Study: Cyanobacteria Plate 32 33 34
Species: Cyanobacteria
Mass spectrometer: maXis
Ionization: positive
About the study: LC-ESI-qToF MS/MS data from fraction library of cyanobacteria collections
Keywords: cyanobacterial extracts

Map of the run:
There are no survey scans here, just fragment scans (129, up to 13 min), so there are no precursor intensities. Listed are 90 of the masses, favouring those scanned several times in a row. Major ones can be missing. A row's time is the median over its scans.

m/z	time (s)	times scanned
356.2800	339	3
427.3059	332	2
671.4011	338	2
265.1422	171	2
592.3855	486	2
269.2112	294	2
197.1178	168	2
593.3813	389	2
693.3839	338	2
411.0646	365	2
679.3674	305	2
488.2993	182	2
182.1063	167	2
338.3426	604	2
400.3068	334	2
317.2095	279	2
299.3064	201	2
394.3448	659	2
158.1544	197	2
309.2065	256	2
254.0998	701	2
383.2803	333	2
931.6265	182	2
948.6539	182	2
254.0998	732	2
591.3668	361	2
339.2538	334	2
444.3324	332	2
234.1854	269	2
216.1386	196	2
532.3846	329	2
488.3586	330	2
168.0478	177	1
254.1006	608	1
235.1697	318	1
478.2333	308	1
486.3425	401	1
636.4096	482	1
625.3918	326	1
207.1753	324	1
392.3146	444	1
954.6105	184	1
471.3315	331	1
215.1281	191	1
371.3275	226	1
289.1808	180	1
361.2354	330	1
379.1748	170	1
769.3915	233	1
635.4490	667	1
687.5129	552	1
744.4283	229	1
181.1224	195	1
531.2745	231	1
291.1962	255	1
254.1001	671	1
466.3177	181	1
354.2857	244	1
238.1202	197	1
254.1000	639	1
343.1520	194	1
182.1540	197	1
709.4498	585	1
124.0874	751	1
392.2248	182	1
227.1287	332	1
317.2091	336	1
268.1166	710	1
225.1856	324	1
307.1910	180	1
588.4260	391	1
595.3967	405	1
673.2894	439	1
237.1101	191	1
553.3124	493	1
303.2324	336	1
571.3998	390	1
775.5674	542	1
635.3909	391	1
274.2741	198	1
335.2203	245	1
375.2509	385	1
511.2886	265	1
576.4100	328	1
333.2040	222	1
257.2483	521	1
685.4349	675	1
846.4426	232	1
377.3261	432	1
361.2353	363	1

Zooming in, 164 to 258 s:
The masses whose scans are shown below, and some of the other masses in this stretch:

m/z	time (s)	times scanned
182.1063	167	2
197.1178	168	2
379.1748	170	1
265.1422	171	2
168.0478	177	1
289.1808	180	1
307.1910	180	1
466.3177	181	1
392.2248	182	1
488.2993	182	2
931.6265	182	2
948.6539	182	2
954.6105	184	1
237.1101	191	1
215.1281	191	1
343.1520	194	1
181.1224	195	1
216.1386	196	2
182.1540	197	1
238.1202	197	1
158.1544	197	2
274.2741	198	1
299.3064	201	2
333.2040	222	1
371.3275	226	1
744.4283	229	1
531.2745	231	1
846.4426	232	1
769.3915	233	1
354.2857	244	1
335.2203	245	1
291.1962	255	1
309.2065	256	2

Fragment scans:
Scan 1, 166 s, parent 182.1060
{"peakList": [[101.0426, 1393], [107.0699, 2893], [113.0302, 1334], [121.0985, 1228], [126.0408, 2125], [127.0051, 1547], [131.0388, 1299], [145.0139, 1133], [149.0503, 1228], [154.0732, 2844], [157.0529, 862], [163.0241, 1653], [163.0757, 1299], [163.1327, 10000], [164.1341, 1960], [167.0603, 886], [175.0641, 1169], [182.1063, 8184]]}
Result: No confident formula. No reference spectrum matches.

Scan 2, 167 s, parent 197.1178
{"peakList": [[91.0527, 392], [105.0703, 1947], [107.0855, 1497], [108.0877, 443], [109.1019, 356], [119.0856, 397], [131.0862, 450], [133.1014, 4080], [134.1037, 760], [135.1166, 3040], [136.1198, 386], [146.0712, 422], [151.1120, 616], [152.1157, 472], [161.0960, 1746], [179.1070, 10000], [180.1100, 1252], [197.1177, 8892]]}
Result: [M+H]+ of C11H16O3, probably Loliolide, CC1(C)CC(O)CC2(C)OC(=O)C=C12. (p = 0.82). Likely class: Benzofurans.
Assigned peaks: m/z 197.1177 C11H17O3+ (precursor) | m/z 179.1070 C11H15O2+ (H2O lost) | m/z 161.0960 C11H13O+ (2 H2O lost) | m/z 151.1120 C10H15O+ (CH2O2 lost) | m/z 135.1166 C10H15+ (CH2O3 lost) | m/z 133.1014 C10H13+ (CH2O2 + H2O lost) | m/z 131.0862 C10H11+ | m/z 107.0855 C8H11+ (C3H6O3 lost) | m/z 105.0703 C8H9+ (C3H8O3 lost)
Ranked candidates for C11H16O3 [M+H]+: Loliolide, CC1(C)CC(O)CC2(C)OC(=O)C=C12, p=82% | none of these, p=18%

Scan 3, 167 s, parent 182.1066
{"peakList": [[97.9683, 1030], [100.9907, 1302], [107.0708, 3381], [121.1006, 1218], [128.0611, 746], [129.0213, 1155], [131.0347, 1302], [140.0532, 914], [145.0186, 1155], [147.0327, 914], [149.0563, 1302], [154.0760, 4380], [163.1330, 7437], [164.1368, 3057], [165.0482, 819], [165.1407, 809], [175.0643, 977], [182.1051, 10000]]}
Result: Mass differences fit C2H4 to 154.0760. Fragments with one fitting formula: 121.1006 C9H13+. No confident formula. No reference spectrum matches.

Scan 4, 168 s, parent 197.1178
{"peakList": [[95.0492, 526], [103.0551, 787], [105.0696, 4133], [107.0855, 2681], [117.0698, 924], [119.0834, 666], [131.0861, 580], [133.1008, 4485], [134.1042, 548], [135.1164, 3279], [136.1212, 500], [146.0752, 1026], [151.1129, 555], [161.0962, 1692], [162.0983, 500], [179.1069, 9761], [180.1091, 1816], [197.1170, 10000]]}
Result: [M+H]+ of C11H16O3, probably Loliolide, CC1(C)CC(O)CC2(C)OC(=O)C=C12. (p = 0.82). Likely class: Benzofurans.
Assigned peaks: m/z 197.1170 C11H17O3+ (precursor) | m/z 179.1069 C11H15O2+ (H2O lost) | m/z 161.0962 C11H13O+ (2 H2O lost) | m/z 135.1164 C10H15+ (CH2O3 lost) | m/z 133.1008 C10H13+ (CH2O2 + H2O lost) | m/z 131.0861 C10H11+ | m/z 117.0698 C9H9+ | m/z 107.0855 C8H11+ (C3H6O3 lost) | m/z 105.0696 C8H9+ (C3H8O3 lost) | m/z 103.0551 C8H7+ | m/z 95.0492 C6H7O+
Ranked candidates for C11H16O3 [M+H]+: Loliolide, CC1(C)CC(O)CC2(C)OC(=O)C=C12, p=82% | none of these, p=18%

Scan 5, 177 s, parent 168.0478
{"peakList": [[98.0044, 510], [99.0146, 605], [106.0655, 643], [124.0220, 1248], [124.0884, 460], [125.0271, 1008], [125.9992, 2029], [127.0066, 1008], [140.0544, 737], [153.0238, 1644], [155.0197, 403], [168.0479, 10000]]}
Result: Best ion formula, uncertain: C8H10NOS+. This scan alone may not settle the call.

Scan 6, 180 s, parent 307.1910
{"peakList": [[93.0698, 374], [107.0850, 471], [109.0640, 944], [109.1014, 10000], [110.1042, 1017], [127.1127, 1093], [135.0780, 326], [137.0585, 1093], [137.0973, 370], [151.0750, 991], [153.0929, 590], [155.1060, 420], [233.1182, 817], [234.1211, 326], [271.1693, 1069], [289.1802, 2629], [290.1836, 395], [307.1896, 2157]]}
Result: Ion formula C18H27O4+; adduct and structure open. This scan alone may not settle the call. (p = 0.94).
Assigned peaks: m/z 307.1896 C18H27O4+ (precursor) | m/z 289.1802 C18H25O3+ (H2O lost) | m/z 271.1693 C18H23O2+ (2 H2O lost) | m/z 233.1182 C14H17O3+ (C4H10O lost) | m/z 155.1060 C9H15O2+ | m/z 151.0750 C9H11O2+ | m/z 127.1127 C8H15O+ | m/z 109.1014 C8H13+ | m/z 109.0640 C7H9O+ | m/z 107.0850 C8H11+

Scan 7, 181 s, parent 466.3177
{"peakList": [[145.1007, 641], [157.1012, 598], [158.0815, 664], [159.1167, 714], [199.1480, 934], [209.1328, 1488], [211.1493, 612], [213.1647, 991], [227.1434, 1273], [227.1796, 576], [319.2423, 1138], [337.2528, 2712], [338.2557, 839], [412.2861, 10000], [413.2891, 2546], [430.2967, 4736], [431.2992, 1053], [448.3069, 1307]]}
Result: Neutral formula C26H43NO6 ([M+H]+); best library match glycocholic acid, SMILES C(=O)(CCC(C)C1CCC2C3C(O)CC4CC(O)CCC4(C)C3CC(O)C12C)NCC(=O)O. Stereochemistry is not determined. Class: Lipids and lipid-like molecules / Steroids and steroid derivatives.
Assigned peaks: m/z 448.3069 C26H42NO5+ (H2O lost) | m/z 430.2967 C26H40NO4+ (2 H2O lost) | m/z 412.2861 C26H38NO3+ (3 H2O lost) | m/z 337.2528 C24H33O+ | m/z 319.2423 C24H31+ | m/z 227.1796 C17H23+ | m/z 227.1434 C16H19O+ | m/z 213.1647 C16H21+ | m/z 211.1493 C16H19+ | m/z 209.1328 C16H17+ | m/z 199.1480 C15H19+ | m/z 159.1167 C12H15+ | m/z 158.0815 C7H12NO3+ (*C(C)CCC(=O)NCC(=O)O) | m/z 157.1012 C12H13+

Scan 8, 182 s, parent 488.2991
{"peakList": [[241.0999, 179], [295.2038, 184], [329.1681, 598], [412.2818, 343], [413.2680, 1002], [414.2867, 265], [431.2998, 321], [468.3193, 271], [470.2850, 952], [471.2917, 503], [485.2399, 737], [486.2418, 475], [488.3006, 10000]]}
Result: Comes out with scan 7, and together they fit one molecule, C26H43NO6, as [M+H]+ there and [M+Na]+ here. Likely glycocholic acid, CC(CCC(=O)NCC(=O)O)C1CCC2C3C(O)CC4CC(O)CCC4(C)C3CC(O)C12C or a close isomer (C26H43NO6, [M+Na]+). (p = 0.77). Likely class: Steroids and steroid derivatives.
Assigned peaks: m/z 488.3006 C26H43NNaO6+ (precursor) | m/z 470.2850 C26H41NNaO5+ (H2O lost) | m/z 414.2867 C22H40NO6+ (C4H3Na lost) | m/z 295.2038 C19H28NaO+

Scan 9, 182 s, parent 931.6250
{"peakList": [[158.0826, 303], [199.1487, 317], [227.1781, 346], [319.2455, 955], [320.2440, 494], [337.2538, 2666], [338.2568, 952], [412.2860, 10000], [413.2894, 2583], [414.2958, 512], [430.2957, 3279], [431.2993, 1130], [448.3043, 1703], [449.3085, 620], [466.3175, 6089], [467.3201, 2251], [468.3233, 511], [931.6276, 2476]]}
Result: Elutes with scan 7, and the two masses fit one molecule, C26H43NO6, as [M+H]+ there and [2M+H]+ here. The ion is then C52H87N2O12+.
Assigned peaks: m/z 931.6276 C52H87N2O12+ (precursor) | m/z 466.3175 C26H44NO6+ | m/z 448.3043 C26H42NO5+ | m/z 430.2957 C26H40NO4+ | m/z 412.2860 C26H38NO3+ | m/z 337.2538 C24H33O+ | m/z 320.2440 C16H34NO5+

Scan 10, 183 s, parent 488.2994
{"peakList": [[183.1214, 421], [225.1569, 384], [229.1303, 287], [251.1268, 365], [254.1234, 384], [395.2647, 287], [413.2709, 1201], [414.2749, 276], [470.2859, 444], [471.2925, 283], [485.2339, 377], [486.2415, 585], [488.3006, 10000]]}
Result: Comes out with scan 7, and the two masses fit one molecule, C26H43NO6, as [M+H]+ there and [M+Na]+ here. [M+Na]+ of C26H43NO6; a weak lead is glycocholic acid, CC(CCC(=O)NCC(=O)O)C1CCC2C3C(O)CC4CC(O)CCC4(C)C3CC(O)C12C or something close to it. (p = 0.53). Likely class: Steroids and steroid derivatives.
Assigned peaks: m/z 488.3006 C26H43NNaO6+ (precursor) | m/z 471.2925 C26H42NNaO5+• | m/z 470.2859 C26H41NNaO5+ (H2O lost) | m/z 413.2709 C26H37O4+

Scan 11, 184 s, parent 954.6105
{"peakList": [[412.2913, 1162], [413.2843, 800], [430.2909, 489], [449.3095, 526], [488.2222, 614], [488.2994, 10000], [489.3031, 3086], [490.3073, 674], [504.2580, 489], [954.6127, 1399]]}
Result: Ion formula C52H86N2NaO12+; adduct and structure open. The selected precursor is its M+1 isotope peak. (p = 0.95)

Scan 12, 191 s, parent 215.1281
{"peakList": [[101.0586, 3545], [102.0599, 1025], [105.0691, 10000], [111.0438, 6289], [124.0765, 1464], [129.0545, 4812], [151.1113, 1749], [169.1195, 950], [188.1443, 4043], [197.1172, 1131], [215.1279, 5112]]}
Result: Best ion formula, uncertain: C11H19O4+. (p = 0.58).
Assigned peaks: m/z 215.1279 C11H19O4+ (precursor) | m/z 197.1172 C11H17O3+ (H2O lost) | m/z 151.1113 C10H15O+ (CH2O2 + H2O lost) | m/z 129.0545 C6H9O3+ (C5H10O lost) | m/z 111.0438 C6H7O2+ | m/z 105.0691 C8H9+ | m/z 101.0586 C5H9O2+
Ranked candidates for C11H18O4 [M+H]+: 3,3-dimethyl-1,5-dioxacycloundecane-6,11-dione, CC1(C)COC(=O)CCCCC(=O)OC1, p=12% | 1,7-dioxacyclotridecane-8,13-dione, O=C1CCCCC(=O)OCCCCCO1, p=6% | C=CCCCOC(=O)CCCCC(=O)O (in silico), p=4% | none of these, p=78%

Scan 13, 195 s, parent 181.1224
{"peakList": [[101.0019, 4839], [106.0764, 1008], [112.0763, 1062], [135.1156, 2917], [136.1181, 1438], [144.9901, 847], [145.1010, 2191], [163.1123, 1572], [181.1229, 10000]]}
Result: Ion formula C11H17O2+; adduct and structure open. This scan alone may not settle the call.

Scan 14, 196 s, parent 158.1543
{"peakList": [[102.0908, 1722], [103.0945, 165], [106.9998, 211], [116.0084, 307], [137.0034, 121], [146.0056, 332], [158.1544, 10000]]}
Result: Likely formula C9H19NO ([M+H]+, ion C9H20NO+). This scan alone may not settle the call. (p = 0.83).
Assigned peaks: m/z 158.1544 C9H20NO+ (precursor) | m/z 102.0908 C5H12NO+ (C4H8 lost)

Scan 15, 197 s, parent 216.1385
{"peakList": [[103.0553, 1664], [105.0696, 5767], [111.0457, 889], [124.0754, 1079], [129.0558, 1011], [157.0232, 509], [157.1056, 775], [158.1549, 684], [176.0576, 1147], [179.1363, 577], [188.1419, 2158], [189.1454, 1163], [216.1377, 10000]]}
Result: Best ion formula, uncertain: C14H18NO+. This ion alone may not settle the call.

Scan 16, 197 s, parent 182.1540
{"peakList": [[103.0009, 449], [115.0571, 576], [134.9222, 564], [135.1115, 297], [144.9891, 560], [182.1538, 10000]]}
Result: Best ion formula, uncertain: C11H20NO+.

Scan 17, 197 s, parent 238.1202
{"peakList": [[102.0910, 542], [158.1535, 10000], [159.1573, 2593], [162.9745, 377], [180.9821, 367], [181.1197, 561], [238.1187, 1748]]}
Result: Ion formula C14H17NNaO+; adduct and structure open. This ion alone may not settle the call. Much of the strong signal is not assigned to this ion.

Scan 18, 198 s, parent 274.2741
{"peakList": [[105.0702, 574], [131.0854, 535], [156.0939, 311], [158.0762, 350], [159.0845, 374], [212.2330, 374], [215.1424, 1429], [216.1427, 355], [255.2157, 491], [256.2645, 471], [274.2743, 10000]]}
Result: Best ion formula, uncertain: C16H36NO2+.

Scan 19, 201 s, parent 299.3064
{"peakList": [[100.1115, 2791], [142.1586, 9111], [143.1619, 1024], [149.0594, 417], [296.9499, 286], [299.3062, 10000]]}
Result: Tentatively N,N-dibutyl-2-(dibutylamino)acetamide, CCCCN(CCCC)CC(=O)N(CCCC)CCCC (C18H38N2O, [M+H]+). (p = 0.54). Likely class: Carboxylic acids and derivatives.
Assigned peaks: m/z 299.3062 C18H39N2O+ (precursor) | m/z 142.1586 C9H20N+ | m/z 100.1115 C6H14N+
Ranked candidates for C18H38N2O [M+H]+: N,N-dibutyl-2-(dibutylamino)acetamide, CCCCN(CCCC)CC(=O)N(CCCC)CCCC, p=54% | none of these, p=46%

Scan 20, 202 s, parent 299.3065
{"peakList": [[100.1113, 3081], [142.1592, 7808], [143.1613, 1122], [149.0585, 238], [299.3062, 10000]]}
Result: Tentatively N,N-dibutyl-2-(dibutylamino)acetamide, CCCCN(CCCC)CC(=O)N(CCCC)CCCC (C18H38N2O, [M+H]+). (p = 0.54). Likely class: Carboxylic acids and derivatives.
Assigned peaks: m/z 299.3062 C18H39N2O+ (precursor) | m/z 142.1592 C9H20N+ | m/z 100.1113 C6H14N+
Ranked candidates for C18H38N2O [M+H]+: N,N-dibutyl-2-(dibutylamino)acetamide, CCCCN(CCCC)CC(=O)N(CCCC)CCCC, p=54% | none of these, p=46%

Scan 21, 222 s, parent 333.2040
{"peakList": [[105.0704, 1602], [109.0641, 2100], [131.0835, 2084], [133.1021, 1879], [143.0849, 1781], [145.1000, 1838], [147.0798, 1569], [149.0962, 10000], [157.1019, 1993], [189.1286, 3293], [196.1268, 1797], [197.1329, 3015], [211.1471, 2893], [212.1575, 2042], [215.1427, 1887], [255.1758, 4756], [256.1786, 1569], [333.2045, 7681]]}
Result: Ion formula C20H29O4+; adduct and structure open. (p = 1.00).
Assigned peaks: m/z 333.2045 C20H29O4+ (precursor) | m/z 255.1758 C18H23O+ (C2H6O3 lost) | m/z 215.1427 C15H19O+ | m/z 211.1471 C16H19+ | m/z 197.1329 C15H17+ | m/z 157.1019 C12H13+ | m/z 149.0962 C10H13O+ | m/z 147.0798 C10H11O+ | m/z 145.1000 C11H13+ | m/z 143.0849 C11H11+ | m/z 133.1021 C10H13+ | m/z 109.0641 C7H9O+ | m/z 105.0704 C8H9+

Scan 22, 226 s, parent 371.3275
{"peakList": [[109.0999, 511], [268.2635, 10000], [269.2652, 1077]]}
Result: Best ion formula, uncertain: C21H43N2O3+. (p = 0.83).
Assigned peaks: m/z 268.2635 C17H34NO+

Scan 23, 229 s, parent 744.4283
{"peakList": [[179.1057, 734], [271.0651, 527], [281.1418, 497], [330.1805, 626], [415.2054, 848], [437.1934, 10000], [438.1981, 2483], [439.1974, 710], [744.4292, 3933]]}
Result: Best ion formula, uncertain: C40H59N5NaO7+. This ion alone may not settle the call. (p = 0.53).
Assigned peaks: m/z 744.4292 C40H59N5NaO7+ (precursor) | m/z 271.0651 C7H12N4NaO6+ | m/z 179.1057 C11H15O2+

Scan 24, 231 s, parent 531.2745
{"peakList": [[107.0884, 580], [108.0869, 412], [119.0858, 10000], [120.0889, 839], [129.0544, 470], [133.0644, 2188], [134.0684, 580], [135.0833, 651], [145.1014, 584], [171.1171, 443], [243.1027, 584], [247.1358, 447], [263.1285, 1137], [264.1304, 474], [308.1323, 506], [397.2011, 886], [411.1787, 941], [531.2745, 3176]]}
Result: Fragments with one fitting formula: 145.1014 C11H13+, 119.0858 C9H11+. No confident formula. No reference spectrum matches.

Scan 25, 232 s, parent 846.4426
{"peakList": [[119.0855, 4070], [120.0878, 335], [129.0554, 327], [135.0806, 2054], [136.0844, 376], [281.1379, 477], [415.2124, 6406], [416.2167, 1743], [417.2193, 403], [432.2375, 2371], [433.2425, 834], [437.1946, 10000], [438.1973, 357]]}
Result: Best ion formula, uncertain: C48H64NO12+. This ion alone may not settle the call. (p = 0.68).
Assigned peaks: m/z 437.1946 C26H29O6+ | m/z 432.2375 C24H34NO6+ | m/z 415.2124 C24H31O6+ | m/z 281.1379 C15H21O5+ | m/z 135.0806 C9H11O+ | m/z 119.0855 C9H11+

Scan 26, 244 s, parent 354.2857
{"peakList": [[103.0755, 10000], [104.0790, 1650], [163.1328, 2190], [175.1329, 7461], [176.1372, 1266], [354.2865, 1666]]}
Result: Tentatively CCCCOCCOCCOCOCCOCCOCCCC (C17H36O6, [M+NH4]+). (p = 0.52).
Assigned peaks: m/z 354.2865 C17H40NO6+ (precursor) | m/z 175.1329 C9H19O3+ | m/z 163.1328 C8H19O3+ | m/z 103.0755 C5H11O2+
Ranked candidates for C17H36O6 [M+NH4]+: CCCCOCCOCCOCOCCOCCOCCCC, p=52% | CC(C)COCCOCCOCOCCOCCOCC(C)C, p=8% | none of these, p=40%

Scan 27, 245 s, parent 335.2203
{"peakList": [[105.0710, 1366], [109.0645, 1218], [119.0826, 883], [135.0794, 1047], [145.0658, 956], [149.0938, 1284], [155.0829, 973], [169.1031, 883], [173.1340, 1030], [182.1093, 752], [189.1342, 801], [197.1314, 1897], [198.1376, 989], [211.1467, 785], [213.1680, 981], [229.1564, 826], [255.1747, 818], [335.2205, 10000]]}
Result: Best ion formula, uncertain: C20H31O4+.

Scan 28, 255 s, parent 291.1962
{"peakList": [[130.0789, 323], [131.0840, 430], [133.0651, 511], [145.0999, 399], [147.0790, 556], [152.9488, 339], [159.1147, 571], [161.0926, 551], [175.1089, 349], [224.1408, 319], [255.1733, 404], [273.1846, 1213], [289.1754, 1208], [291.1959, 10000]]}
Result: Ion formula C18H27O3+; adduct and structure open. This scan alone may not settle the call.

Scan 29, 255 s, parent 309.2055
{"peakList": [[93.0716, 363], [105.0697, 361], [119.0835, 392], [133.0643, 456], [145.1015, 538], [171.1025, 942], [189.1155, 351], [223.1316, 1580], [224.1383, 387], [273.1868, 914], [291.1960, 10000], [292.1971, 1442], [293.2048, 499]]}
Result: Likely formula C18H28O4 ([M+H]+, ion C18H29O4+). (p = 0.80).
Assigned peaks: m/z 291.1960 C18H27O3+ (H2O lost) | m/z 223.1316 C13H19O3+ (C5H10O lost) | m/z 171.1025 C9H15O3+ | m/z 145.1015 C11H13+ | m/z 133.0643 C9H9O+

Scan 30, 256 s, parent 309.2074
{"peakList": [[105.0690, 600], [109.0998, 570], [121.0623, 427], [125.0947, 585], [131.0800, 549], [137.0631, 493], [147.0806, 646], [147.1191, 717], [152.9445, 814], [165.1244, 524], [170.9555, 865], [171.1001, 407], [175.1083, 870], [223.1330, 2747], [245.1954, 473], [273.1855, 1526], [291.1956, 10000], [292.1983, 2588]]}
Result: Best ion formula, uncertain: C18H29O4+. (p = 0.80).
Assigned peaks: m/z 291.1956 C18H27O3+ (H2O lost) | m/z 273.1855 C18H25O2+ (2 H2O lost) | m/z 223.1330 C13H19O3+ (C5H10O lost) | m/z 147.0806 C10H11O+ | m/z 105.0690 C8H9+

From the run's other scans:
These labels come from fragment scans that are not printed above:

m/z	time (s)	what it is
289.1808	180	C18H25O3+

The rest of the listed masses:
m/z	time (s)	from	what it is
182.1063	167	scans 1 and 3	unknown
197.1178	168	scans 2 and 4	likely Loliolide, C11H16O3 [M+H]+
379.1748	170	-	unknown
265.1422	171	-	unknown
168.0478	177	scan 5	tentatively C8H10NOS+
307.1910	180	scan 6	probably C18H27O4+
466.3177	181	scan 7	putatively glycocholic acid, C26H43NO6 [M+H]+
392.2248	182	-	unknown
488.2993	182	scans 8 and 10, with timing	probably [M+Na]+ of the molecule that gives 466.3177 (putatively glycocholic acid)
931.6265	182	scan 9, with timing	probably [2M+H]+ of the molecule that gives 466.3177 (putatively glycocholic acid)
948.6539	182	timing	probably [2M+NH4]+ of the molecule that gives 466.3177 (putatively glycocholic acid)
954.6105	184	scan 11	perhaps an isotope peak of C52H86N2NaO12+
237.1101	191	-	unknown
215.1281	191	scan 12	tentatively C11H19O4+
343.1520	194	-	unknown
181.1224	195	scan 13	probably C11H17O2+
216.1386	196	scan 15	tentatively C14H18NO+
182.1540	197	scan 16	tentatively C11H20NO+
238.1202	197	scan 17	probably C14H17NNaO+ (the spectrum may be mixed)
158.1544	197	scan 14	probably C9H19NO [M+H]+
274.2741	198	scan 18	tentatively C16H36NO2+
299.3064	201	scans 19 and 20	tentatively N,N-dibutyl-2-(dibutylamino)acetamide, C18H38N2O [M+H]+
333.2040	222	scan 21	C20H29O4+
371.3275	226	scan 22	tentatively C21H43N2O3+
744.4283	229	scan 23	tentatively C40H59N5NaO7+
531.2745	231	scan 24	unknown
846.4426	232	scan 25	tentatively C48H64NO12+
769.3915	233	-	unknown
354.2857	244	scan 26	tentatively CCCCOCCOCCOCOCCOCCOCCCC, C17H36O6 [M+NH4]+, usually a lab contaminant
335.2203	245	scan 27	tentatively C20H31O4+
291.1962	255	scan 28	probably C18H27O3+
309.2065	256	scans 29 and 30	probably C18H28O4 [M+H]+

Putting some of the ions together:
- At 181 s, 4 masses probably come from one molecule, putatively glycocholic acid (C26H43NO6): 466.3177 [M+H]+, 488.2993 [M+Na]+, 931.6265 [2M+H]+ and 948.6539 [2M+NH4]+.